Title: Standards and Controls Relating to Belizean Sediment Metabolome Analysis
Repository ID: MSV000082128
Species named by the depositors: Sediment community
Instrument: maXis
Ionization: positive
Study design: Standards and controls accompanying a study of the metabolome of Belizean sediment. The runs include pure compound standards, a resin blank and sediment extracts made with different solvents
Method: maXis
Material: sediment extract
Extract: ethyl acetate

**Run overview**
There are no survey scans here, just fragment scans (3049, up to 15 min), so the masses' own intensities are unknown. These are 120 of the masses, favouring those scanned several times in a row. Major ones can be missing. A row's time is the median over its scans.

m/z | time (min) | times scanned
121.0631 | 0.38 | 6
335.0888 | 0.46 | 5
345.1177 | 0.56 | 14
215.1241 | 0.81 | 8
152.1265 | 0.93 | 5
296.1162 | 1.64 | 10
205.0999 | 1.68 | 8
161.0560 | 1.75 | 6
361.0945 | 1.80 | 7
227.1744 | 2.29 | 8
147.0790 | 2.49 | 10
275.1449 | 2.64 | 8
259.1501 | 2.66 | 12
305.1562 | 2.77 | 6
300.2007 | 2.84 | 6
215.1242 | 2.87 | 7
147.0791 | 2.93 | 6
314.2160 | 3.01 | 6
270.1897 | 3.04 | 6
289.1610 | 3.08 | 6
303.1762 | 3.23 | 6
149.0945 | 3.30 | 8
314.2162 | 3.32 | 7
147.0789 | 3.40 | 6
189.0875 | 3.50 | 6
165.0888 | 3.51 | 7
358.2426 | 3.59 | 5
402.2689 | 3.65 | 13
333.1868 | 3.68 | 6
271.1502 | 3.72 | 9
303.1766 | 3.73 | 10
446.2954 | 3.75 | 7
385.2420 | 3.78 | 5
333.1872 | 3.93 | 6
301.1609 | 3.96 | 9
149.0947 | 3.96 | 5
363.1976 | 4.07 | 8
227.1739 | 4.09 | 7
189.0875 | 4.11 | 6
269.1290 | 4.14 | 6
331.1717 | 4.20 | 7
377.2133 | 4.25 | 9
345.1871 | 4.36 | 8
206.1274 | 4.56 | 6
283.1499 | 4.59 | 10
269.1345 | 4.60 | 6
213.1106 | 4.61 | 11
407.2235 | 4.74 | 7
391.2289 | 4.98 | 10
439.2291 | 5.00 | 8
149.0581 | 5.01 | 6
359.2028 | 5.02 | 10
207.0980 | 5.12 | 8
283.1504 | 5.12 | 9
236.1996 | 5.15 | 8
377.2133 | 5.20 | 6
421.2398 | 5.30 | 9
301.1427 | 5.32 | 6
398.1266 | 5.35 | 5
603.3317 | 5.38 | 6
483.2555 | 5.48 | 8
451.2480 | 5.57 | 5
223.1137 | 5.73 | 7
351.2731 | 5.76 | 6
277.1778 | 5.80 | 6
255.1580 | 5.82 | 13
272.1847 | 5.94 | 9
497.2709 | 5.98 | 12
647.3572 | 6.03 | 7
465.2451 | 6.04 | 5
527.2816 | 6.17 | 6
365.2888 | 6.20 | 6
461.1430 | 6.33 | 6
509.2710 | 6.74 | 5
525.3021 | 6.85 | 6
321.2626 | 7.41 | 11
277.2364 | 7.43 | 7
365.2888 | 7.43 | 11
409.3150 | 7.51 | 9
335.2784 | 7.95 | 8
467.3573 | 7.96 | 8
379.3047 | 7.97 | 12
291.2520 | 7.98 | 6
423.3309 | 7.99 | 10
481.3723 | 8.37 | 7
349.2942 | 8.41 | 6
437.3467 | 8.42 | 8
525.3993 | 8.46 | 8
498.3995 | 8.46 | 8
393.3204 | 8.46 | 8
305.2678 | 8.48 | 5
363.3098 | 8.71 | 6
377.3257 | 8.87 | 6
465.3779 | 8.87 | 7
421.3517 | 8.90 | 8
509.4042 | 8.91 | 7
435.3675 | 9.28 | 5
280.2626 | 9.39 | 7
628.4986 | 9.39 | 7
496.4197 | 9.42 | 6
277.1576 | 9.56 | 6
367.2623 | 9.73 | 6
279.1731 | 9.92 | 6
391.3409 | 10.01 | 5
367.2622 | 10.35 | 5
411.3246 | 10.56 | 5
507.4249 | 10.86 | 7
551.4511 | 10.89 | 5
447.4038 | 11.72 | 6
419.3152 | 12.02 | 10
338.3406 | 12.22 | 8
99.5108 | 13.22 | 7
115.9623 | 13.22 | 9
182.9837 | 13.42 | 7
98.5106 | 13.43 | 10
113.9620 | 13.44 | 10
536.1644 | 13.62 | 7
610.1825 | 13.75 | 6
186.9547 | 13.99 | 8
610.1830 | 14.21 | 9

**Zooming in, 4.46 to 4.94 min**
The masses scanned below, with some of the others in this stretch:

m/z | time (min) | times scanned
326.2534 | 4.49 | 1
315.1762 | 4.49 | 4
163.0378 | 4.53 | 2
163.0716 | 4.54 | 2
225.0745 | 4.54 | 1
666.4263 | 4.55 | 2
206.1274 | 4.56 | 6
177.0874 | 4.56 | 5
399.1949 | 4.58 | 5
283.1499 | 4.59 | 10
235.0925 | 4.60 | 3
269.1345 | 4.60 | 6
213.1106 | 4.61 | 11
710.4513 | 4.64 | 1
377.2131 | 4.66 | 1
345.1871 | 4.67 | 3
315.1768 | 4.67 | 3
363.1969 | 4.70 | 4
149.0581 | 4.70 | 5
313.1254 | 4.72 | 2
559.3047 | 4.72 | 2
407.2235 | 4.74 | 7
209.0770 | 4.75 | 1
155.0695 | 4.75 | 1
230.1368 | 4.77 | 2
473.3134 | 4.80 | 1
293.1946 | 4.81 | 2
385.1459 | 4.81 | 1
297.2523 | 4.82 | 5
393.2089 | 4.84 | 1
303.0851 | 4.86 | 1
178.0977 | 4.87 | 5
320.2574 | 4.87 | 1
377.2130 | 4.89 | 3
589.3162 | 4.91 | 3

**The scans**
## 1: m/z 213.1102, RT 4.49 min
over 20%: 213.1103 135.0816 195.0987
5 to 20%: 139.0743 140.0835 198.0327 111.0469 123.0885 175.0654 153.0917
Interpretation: Neutral losses: H2O to 195.0987. Formula: undetermined. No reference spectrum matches.

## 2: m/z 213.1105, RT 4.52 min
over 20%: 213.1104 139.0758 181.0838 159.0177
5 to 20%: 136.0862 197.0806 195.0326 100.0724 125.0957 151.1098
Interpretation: Ion formula probably C11H17O4+. A better scan would help confirm this.

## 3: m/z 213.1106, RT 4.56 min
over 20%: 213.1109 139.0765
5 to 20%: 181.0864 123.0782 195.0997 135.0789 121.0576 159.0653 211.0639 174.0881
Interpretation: Ion formula probably C11H17O4+. A better scan would help confirm this.

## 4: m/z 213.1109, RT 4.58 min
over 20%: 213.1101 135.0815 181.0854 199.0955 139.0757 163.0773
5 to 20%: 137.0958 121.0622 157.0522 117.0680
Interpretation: Ion formula probably C11H17O4+. A better scan would help confirm this.

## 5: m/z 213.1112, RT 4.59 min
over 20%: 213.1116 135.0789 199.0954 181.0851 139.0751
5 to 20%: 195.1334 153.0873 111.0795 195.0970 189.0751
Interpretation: Ion formula probably C11H17O4+.
Assigned peaks:
  111.0795 = C7H11O+
  135.0789 = C9H11O+ loss of C2H6O3
  139.0751 = C8H11O2+ loss of C3H6O2
  181.0851 = C10H13O3+ loss of CH4O
  199.0954 = C10H15O4+ loss of CH2
  213.1116 = C11H17O4+ (precursor)

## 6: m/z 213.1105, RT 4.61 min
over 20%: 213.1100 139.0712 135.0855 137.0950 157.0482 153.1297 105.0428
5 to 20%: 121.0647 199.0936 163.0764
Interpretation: Ion formula probably C11H17O4+. A better scan would help confirm this.

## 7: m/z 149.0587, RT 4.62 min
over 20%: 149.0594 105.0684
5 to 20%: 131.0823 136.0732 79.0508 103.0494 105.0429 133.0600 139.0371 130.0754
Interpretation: Ion formula probably C9H9O2+. A better scan would help confirm this.

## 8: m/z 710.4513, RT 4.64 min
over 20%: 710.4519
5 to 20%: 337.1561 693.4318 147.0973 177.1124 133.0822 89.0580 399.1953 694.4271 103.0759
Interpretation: Ion formula probably C31H68NO16+. A better scan would help confirm this.

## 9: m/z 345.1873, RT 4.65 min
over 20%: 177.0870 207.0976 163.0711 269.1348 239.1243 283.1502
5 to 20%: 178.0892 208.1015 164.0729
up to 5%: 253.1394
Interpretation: Ion formula C13H25N6O5+; adduct and structure open. This ion alone may not settle the call.
Assigned peaks:
  177.0870 = C7H9N6+
  239.1243 = C9H15N6O2+
  253.1394 = C10H17N6O2+ loss of C3H8O3
  283.1502 = C11H19N6O3+ loss of C2H6O2

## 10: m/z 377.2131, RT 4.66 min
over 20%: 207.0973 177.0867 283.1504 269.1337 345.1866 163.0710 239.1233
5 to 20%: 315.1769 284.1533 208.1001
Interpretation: C14H28N6O6, [M+H]+: O(C)CN(COC)c1nc(N(CO)COC)nc(N(COC)COC)n1 or an isomer (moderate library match).
Assigned peaks:
  207.0973 = C8H11N6O+

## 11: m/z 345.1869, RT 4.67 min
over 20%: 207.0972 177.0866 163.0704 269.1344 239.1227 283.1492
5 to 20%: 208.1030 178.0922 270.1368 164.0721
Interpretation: Ion formula C13H25N6O5+; adduct and structure open. This ion alone may not settle the call.
Assigned peaks:
  163.0704 = C5H11N2O4+
  239.1227 = C9H15N6O2+
  269.1344 = C10H17N6O3+ loss of C3H8O2
  283.1492 = C11H19N6O3+ loss of C2H6O2

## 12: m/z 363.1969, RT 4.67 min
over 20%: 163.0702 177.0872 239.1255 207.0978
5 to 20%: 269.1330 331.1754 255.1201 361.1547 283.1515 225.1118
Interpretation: [M+H]+ of C13H26N6O6; a weak lead is COCN(CO)c1nc(N(CO)COC)nc(N(COC)COC)n1 or something close to it. Likely class: Organonitrogen compounds.
Chance of each structure for C13H26N6O6 [M+H]+:
  COCN(CO)c1nc(N(CO)COC)nc(N(COC)COC)n1: 0.27
  COCN(COC)c1nc(N(CO)CO)nc(N(COC)COC)n1: 0.08
  COCN(CO)c1nc(N(COC)COC)nc(N(CO)C(C)O)n1: 0.04
  other: 0.61
Assigned peaks:
  163.0702 = C5H11N2O4+
  177.0872 = C7H9N6+
  207.0978 = C10H13N3O2+•
  239.1255 = C11H17N3O3+•
  255.1201 = C11H17N3O4+•
  269.1330 = C10H17N6O3+

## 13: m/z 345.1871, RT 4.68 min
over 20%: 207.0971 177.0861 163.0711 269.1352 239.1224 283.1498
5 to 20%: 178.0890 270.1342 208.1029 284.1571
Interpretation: Elutes with scan 12, and together they fit one molecule, C13H26N6O6, as [M+H]+ there and [M+H-H2O]+ here. So this ion is probably C13H25N6O5+.
Assigned peaks:
  177.0861 = C6H13N2O4+
  207.0971 = C7H15N2O5+
  239.1224 = C9H15N6O2+
  269.1352 = C12H19N3O4+•
  283.1498 = C11H19N6O3+ loss of C2H6O2

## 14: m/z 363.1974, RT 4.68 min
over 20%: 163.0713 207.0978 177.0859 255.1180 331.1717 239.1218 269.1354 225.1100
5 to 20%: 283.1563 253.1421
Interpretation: Ion C13H27N6O6+, likely [M+H]+ of C13H26N6O6; structure open.
Chance of each structure for C13H26N6O6 [M+H]+:
  COCN(COC)c1nc(N(CO)CO)nc(N(COC)COC)n1: 0.29
  COCN(CO)c1nc(N(COC)COC)nc(N(CO)C(C)O)n1: 0.18
  COCN(CO)c1nc(N(CO)COC)nc(N(COC)COC)n1: 0.11
  COC(C)(C)N(c1nc(N(CO)CO)nc(N(CO)CO)n1)C(C)O: 0.04
  other: 0.38
Assigned peaks:
  163.0713 = C6H7N6+
  177.0859 = C6H13N2O4+
  239.1218 = C8H19N2O6+
  269.1354 = C12H19N3O4+•

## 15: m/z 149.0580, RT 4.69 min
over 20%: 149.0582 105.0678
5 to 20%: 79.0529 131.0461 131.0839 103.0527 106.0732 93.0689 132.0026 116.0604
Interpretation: Ion C9H9O2+, likely [M+H]+ of C9H8O2; structure open.

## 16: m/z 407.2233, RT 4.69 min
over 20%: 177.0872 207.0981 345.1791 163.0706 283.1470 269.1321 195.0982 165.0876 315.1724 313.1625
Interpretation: Ion formula probably C15H31N6O7+.
Chance of each structure for C15H30N6O7 [M+H]+:
  COCOCN(COC)c1nc(N(CO)COC)nc(N(COC)COC)n1: 0.26
  other: 0.74
Assigned peaks:
  165.0876 = C6H9N6+
  177.0872 = C7H9N6+
  195.0982 = C7H11N6O+
  207.0981 = C8H11N6O+
  269.1321 = C9H21N2O7+

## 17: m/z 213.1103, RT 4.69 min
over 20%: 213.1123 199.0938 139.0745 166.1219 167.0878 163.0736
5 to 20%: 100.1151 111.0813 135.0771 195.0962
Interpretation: Formula: undetermined. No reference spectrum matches.

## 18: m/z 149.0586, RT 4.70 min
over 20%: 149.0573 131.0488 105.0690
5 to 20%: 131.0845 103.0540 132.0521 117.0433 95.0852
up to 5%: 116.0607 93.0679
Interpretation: Ion C9H9O2+, likely [M+H]+ of C9H8O2; structure open.
Assigned peaks:
  103.0540 = C8H7+ loss of CH2O2
  105.0690 = C8H9+ loss of CO2
  131.0488 = C9H7O+ loss of H2O
  149.0573 = C9H9O2+ (precursor)

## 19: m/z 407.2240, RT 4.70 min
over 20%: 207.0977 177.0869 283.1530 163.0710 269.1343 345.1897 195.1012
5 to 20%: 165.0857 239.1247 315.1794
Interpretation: Ion C15H31N6O7+, likely [M+H]+ of C15H30N6O7; structure open.
Chance of each structure for C15H30N6O7 [M+H]+:
  COCOCN(COC)c1nc(N(CO)COC)nc(N(COC)COC)n1: 0.49
  other: 0.51
Assigned peaks:
  165.0857 = C5H13N2O4+
  177.0869 = C7H9N6+
  195.1012 = C11H15O3+
  207.0977 = C8H11N6O+
  239.1247 = C11H17N3O3+•
  269.1343 = C12H19N3O4+•

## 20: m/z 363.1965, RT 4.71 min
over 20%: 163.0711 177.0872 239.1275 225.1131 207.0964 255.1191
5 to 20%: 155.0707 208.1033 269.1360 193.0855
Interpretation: Ion C13H27N6O6+, likely [M+H]+ of C13H26N6O6; structure open. Likely class: Organonitrogen compounds. A better scan would help confirm this.
Chance of each structure for C13H26N6O6 [M+H]+:
  COCN(CO)c1nc(N(CO)COC)nc(N(COC)COC)n1: 0.42
  COCN(COC)c1nc(N(CO)CO)nc(N(COC)COC)n1: 0.08
  COCN(CO)c1nc(N(COC)COC)nc(N(CO)C(C)O)n1: 0.03
  other: 0.47
Assigned peaks:
  177.0872 = C7H9N6+
  207.0964 = C7H15N2O5+
  208.1033 = C5H14N5O4+
  255.1191 = C11H17N3O4+•
  269.1360 = C12H19N3O4+•

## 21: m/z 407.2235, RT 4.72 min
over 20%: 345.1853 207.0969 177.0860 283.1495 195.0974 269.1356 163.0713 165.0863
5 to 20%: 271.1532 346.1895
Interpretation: Ion formula probably C15H31N6O7+.
Chance of each structure for C15H30N6O7 [M+H]+:
  COCOCN(COC)c1nc(N(CO)COC)nc(N(COC)COC)n1: 0.26
  other: 0.74
Assigned peaks:
  163.0713 = C6H7N6+
  177.0860 = C6H13N2O4+
  195.0974 = C7H11N6O+
  283.1495 = C13H21N3O4+•
  345.1853 = C13H25N6O5+ loss of C2H6O2

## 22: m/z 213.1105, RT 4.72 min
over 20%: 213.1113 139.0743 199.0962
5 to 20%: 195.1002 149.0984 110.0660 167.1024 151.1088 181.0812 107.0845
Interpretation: Fragments with one fitting formula: 107.0845 C8H11+. Formula: undetermined. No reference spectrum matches.

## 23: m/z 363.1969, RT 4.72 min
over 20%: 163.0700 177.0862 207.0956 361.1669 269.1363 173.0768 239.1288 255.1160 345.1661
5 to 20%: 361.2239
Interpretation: Ion C13H27N6O6+, likely [M+H]+ of C13H26N6O6; structure open. Likely class: Organonitrogen compounds. A better scan would help confirm this.
Chance of each structure for C13H26N6O6 [M+H]+:
  COCN(CO)c1nc(N(CO)COC)nc(N(COC)COC)n1: 0.38
  COCN(COC)c1nc(N(CO)CO)nc(N(COC)COC)n1: 0.07
  COCN(CO)c1nc(N(COC)COC)nc(N(CO)C(C)O)n1: 0.03
  other: 0.52
Assigned peaks:
  163.0700 = C5H11N2O4+
  207.0956 = C7H15N2O5+
  269.1363 = C12H19N3O4+•

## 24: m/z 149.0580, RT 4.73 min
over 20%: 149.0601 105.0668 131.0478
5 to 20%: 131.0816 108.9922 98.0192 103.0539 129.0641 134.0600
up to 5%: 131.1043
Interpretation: Ion C9H9O2+, likely [M+H]+ of C9H8O2; structure open.

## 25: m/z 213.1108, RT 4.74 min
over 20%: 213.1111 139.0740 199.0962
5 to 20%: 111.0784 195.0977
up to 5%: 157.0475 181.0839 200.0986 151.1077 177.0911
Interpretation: Ion formula probably C11H17O4+. A better scan would help confirm this.
Assigned peaks:
  139.0740 = C8H11O2+ loss of C3H6O2
  157.0475 = C7H9O4+ loss of C4H8
  181.0839 = C10H13O3+ loss of CH4O
  213.1111 = C11H17O4+ (precursor)

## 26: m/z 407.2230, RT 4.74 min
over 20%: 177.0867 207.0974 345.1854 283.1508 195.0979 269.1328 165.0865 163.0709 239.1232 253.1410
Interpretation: Ion formula probably C15H31N6O7+.
Chance of each structure for C15H30N6O7 [M+H]+:
  COCOCN(COC)c1nc(N(CO)COC)nc(N(COC)COC)n1: 0.26
  other: 0.74
Assigned peaks:
  177.0867 = C7H9N6+
  195.0979 = C7H11N6O+
  207.0974 = C8H11N6O+
  269.1328 = C9H21N2O7+
  283.1508 = C13H21N3O4+•
  345.1854 = C13H25N6O5+ loss of C2H6O2

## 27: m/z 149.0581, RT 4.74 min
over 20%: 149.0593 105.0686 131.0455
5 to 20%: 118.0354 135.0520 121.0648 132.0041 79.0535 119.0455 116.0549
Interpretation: Neutral losses: CO2 to 105.0686. Fragments with one fitting formula: 105.0686 C8H9+, 79.0535 C6H7+. Formula: undetermined. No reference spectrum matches.

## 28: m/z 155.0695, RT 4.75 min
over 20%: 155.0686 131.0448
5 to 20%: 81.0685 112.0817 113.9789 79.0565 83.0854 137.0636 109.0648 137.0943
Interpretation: Neutral losses: C2H2O3 to 81.0685. Fragments with one fitting formula: 83.0854 C6H11+. Formula: undetermined. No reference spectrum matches.

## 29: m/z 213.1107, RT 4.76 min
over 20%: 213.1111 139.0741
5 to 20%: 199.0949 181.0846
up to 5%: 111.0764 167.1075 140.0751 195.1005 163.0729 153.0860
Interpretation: Ion formula probably C11H17O4+. A better scan would help confirm this.
Assigned peaks:
  139.0741 = C8H11O2+ loss of C3H6O2
  181.0846 = C10H13O3+ loss of CH4O
  195.1005 = C11H15O3+ loss of H2O
  199.0949 = C10H15O4+ loss of CH2
  213.1111 = C11H17O4+ (precursor)

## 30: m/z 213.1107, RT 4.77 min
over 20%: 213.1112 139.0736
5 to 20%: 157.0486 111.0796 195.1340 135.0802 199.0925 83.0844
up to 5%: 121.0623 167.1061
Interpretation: Ion formula probably C11H17O4+. A better scan would help confirm this.
Assigned peaks:
  83.0844 = C6H11+
  111.0796 = C7H11O+
  135.0802 = C9H11O+ loss of C2H6O3
  139.0736 = C8H11O2+ loss of C3H6O2
  157.0486 = C7H9O4+ loss of C4H8
  167.1061 = C10H15O2+ loss of CH2O2
  213.1112 = C11H17O4+ (precursor)

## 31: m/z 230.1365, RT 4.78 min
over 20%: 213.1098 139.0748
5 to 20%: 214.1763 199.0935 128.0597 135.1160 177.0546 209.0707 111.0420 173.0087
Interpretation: Neutral losses: NH3 to 213.1098, CH5N to 199.0935. Fragments with one fitting formula: 139.0748 C8H11O2+. Formula: undetermined. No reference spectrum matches.

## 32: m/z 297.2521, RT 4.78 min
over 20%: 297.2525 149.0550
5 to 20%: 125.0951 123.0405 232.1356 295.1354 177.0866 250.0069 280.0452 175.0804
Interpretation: Fragments with one fitting formula: 125.0951 C8H13O+. Formula: undetermined. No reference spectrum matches.

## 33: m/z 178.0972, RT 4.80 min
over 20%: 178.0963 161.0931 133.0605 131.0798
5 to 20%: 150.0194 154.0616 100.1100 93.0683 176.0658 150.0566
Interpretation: Ion formula probably C9H12N3O+.

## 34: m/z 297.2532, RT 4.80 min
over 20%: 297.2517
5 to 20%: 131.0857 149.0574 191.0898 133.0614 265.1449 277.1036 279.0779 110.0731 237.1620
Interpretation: Formula: undetermined. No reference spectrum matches.

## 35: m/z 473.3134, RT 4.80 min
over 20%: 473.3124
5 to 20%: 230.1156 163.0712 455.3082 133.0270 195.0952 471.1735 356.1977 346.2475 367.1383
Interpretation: Formula: undetermined. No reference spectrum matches.

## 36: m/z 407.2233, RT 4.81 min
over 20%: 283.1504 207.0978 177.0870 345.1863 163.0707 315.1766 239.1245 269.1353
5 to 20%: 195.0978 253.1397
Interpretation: Ion formula probably C15H31N6O7+.
Chance of each structure for C15H30N6O7 [M+H]+:
  COCOCN(COC)c1nc(N(CO)COC)nc(N(COC)COC)n1: 0.26
  other: 0.74
Assigned peaks:
  177.0870 = C7H9N6+
  195.0978 = C7H11N6O+
  207.0978 = C8H11N6O+
  239.1245 = C11H17N3O3+•
  253.1397 = C12H19N3O3+•
  283.1504 = C13H21N3O4+•
  345.1863 = C13H25N6O5+ loss of C2H6O2

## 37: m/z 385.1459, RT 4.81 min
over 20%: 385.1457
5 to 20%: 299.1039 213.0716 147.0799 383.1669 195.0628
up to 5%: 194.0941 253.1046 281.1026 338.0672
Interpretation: Ion formula probably C16H26NaO9+.

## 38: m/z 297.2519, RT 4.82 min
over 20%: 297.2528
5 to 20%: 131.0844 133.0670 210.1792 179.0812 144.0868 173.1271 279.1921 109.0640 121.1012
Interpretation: Fragments with one fitting formula: 109.0640 C7H9O+. Formula: undetermined. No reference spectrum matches.

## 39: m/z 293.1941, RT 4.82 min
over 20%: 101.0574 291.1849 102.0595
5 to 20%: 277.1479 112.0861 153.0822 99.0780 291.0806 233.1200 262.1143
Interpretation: Fragments with one fitting formula: 112.0861 C5H10N3+. Formula: undetermined. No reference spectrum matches.

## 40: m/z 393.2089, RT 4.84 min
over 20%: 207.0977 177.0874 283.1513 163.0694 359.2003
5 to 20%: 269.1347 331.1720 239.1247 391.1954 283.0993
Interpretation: Ranked ion formulas (unconfirmed): C16H34NaO9+ 0.14. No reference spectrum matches.

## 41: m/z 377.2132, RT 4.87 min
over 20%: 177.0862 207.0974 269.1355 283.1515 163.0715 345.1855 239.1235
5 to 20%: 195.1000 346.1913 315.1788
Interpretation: C14H28N6O6, [M+H]+: O(C)CN(CO)c1nc(N(COC)COC)nc(N(COC)COC)n1 or an isomer (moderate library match).
Assigned peaks:
  163.0715 = C6H7N6+
  207.0974 = C8H11N6O+
  269.1355 = C12H19N3O4+•
  283.1515 = C13H21N3O4+•

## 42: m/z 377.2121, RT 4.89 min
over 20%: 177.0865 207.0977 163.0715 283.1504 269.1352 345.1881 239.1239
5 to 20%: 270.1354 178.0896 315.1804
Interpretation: [M+H]+ of C14H28N6O6; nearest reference COCN(CO)c1nc(N(COC)COC)nc(N(COC)COC)n1, or a close isomer.
Assigned peaks:
  163.0715 = C6H7N6+
  207.0977 = C8H11N6O+
  239.1239 = C11H17N3O3+•
  269.1352 = C12H19N3O4+•

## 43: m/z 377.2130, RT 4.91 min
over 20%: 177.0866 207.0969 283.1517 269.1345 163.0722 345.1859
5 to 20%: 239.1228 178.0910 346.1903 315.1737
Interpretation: Level 3: C14H28N6O6 | [M+H]+ | COCN(COC)c1nc(N(CO)COC)nc(N(COC)COC)n1 or isomer.
Assigned peaks:
  163.0722 = C6H7N6+
  239.1228 = C8H19N2O6+
  269.1345 = C12H19N3O4+•
  283.1517 = C13H21N3O4+•

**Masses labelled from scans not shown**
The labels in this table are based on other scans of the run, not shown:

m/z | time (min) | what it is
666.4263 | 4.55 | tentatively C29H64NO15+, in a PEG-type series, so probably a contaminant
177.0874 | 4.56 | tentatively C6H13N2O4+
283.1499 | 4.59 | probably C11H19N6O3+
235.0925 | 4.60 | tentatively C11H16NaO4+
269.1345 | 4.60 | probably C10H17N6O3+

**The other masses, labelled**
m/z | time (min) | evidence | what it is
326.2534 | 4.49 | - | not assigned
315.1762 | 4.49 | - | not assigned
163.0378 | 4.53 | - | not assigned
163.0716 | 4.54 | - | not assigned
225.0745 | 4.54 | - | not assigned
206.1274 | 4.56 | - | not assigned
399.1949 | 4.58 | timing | probably [M+Na]+ of the molecule that gives 377.2131 (tentatively COCN(CO)c1nc(N(COC)COC)nc(N(COC)COC)n1 or an isomer), usually a lab contaminant
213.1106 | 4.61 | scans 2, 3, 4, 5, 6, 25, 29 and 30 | tentatively C11H17O4+
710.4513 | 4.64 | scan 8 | tentatively C31H68NO16+, in a PEG-type series, so probably a contaminant
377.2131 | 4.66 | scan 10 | tentatively COCN(CO)c1nc(N(COC)COC)nc(N(COC)COC)n1 or an isomer, C14H28N6O6 [M+H]+, usually a lab contaminant
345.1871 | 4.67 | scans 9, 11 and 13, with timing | probably [M+H-H2O]+ of the molecule that gives 363.1969 (tentatively COCN(CO)c1nc(N(CO)COC)nc(N(COC)COC)n1 or an isomer), usually a lab contaminant
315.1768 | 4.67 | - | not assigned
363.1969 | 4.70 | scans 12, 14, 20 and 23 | tentatively COCN(CO)c1nc(N(CO)COC)nc(N(COC)COC)n1 or an isomer, C13H26N6O6 [M+H]+, usually a lab contaminant
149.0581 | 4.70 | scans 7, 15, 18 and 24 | probably C9H8O2 [M+H]+
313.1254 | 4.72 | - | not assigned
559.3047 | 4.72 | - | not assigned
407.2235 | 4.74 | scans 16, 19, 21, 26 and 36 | probably C15H30N6O7 [M+H]+
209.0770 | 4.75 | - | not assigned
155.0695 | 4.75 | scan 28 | not assigned
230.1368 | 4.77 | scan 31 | not assigned
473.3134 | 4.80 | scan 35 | not assigned
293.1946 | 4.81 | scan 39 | not assigned
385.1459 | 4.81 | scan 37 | tentatively C16H26NaO9+
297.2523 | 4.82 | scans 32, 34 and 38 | not assigned
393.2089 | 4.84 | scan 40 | not assigned
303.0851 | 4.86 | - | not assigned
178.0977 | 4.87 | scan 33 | tentatively C9H12N3O+
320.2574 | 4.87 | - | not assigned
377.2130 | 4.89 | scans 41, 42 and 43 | tentatively COCN(CO)c1nc(N(COC)COC)nc(N(COC)COC)n1 or an isomer, C14H28N6O6 [M+H]+, usually a lab contaminant
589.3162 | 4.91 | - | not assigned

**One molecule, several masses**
- At 4.66 min, 2 masses probably come from one molecule, tentatively COCN(CO)c1nc(N(COC)COC)nc(N(COC)COC)n1 or an isomer (C14H28N6O6), usually a lab contaminant: 377.2131 [M+H]+ and 399.1949 [M+Na]+.
- At 4.70 min, 2 masses probably come from one molecule, tentatively COCN(CO)c1nc(N(CO)COC)nc(N(COC)COC)n1 or an isomer (C13H26N6O6), usually a lab contaminant: 363.1969 [M+H]+ and 345.1871 [M+H-H2O]+.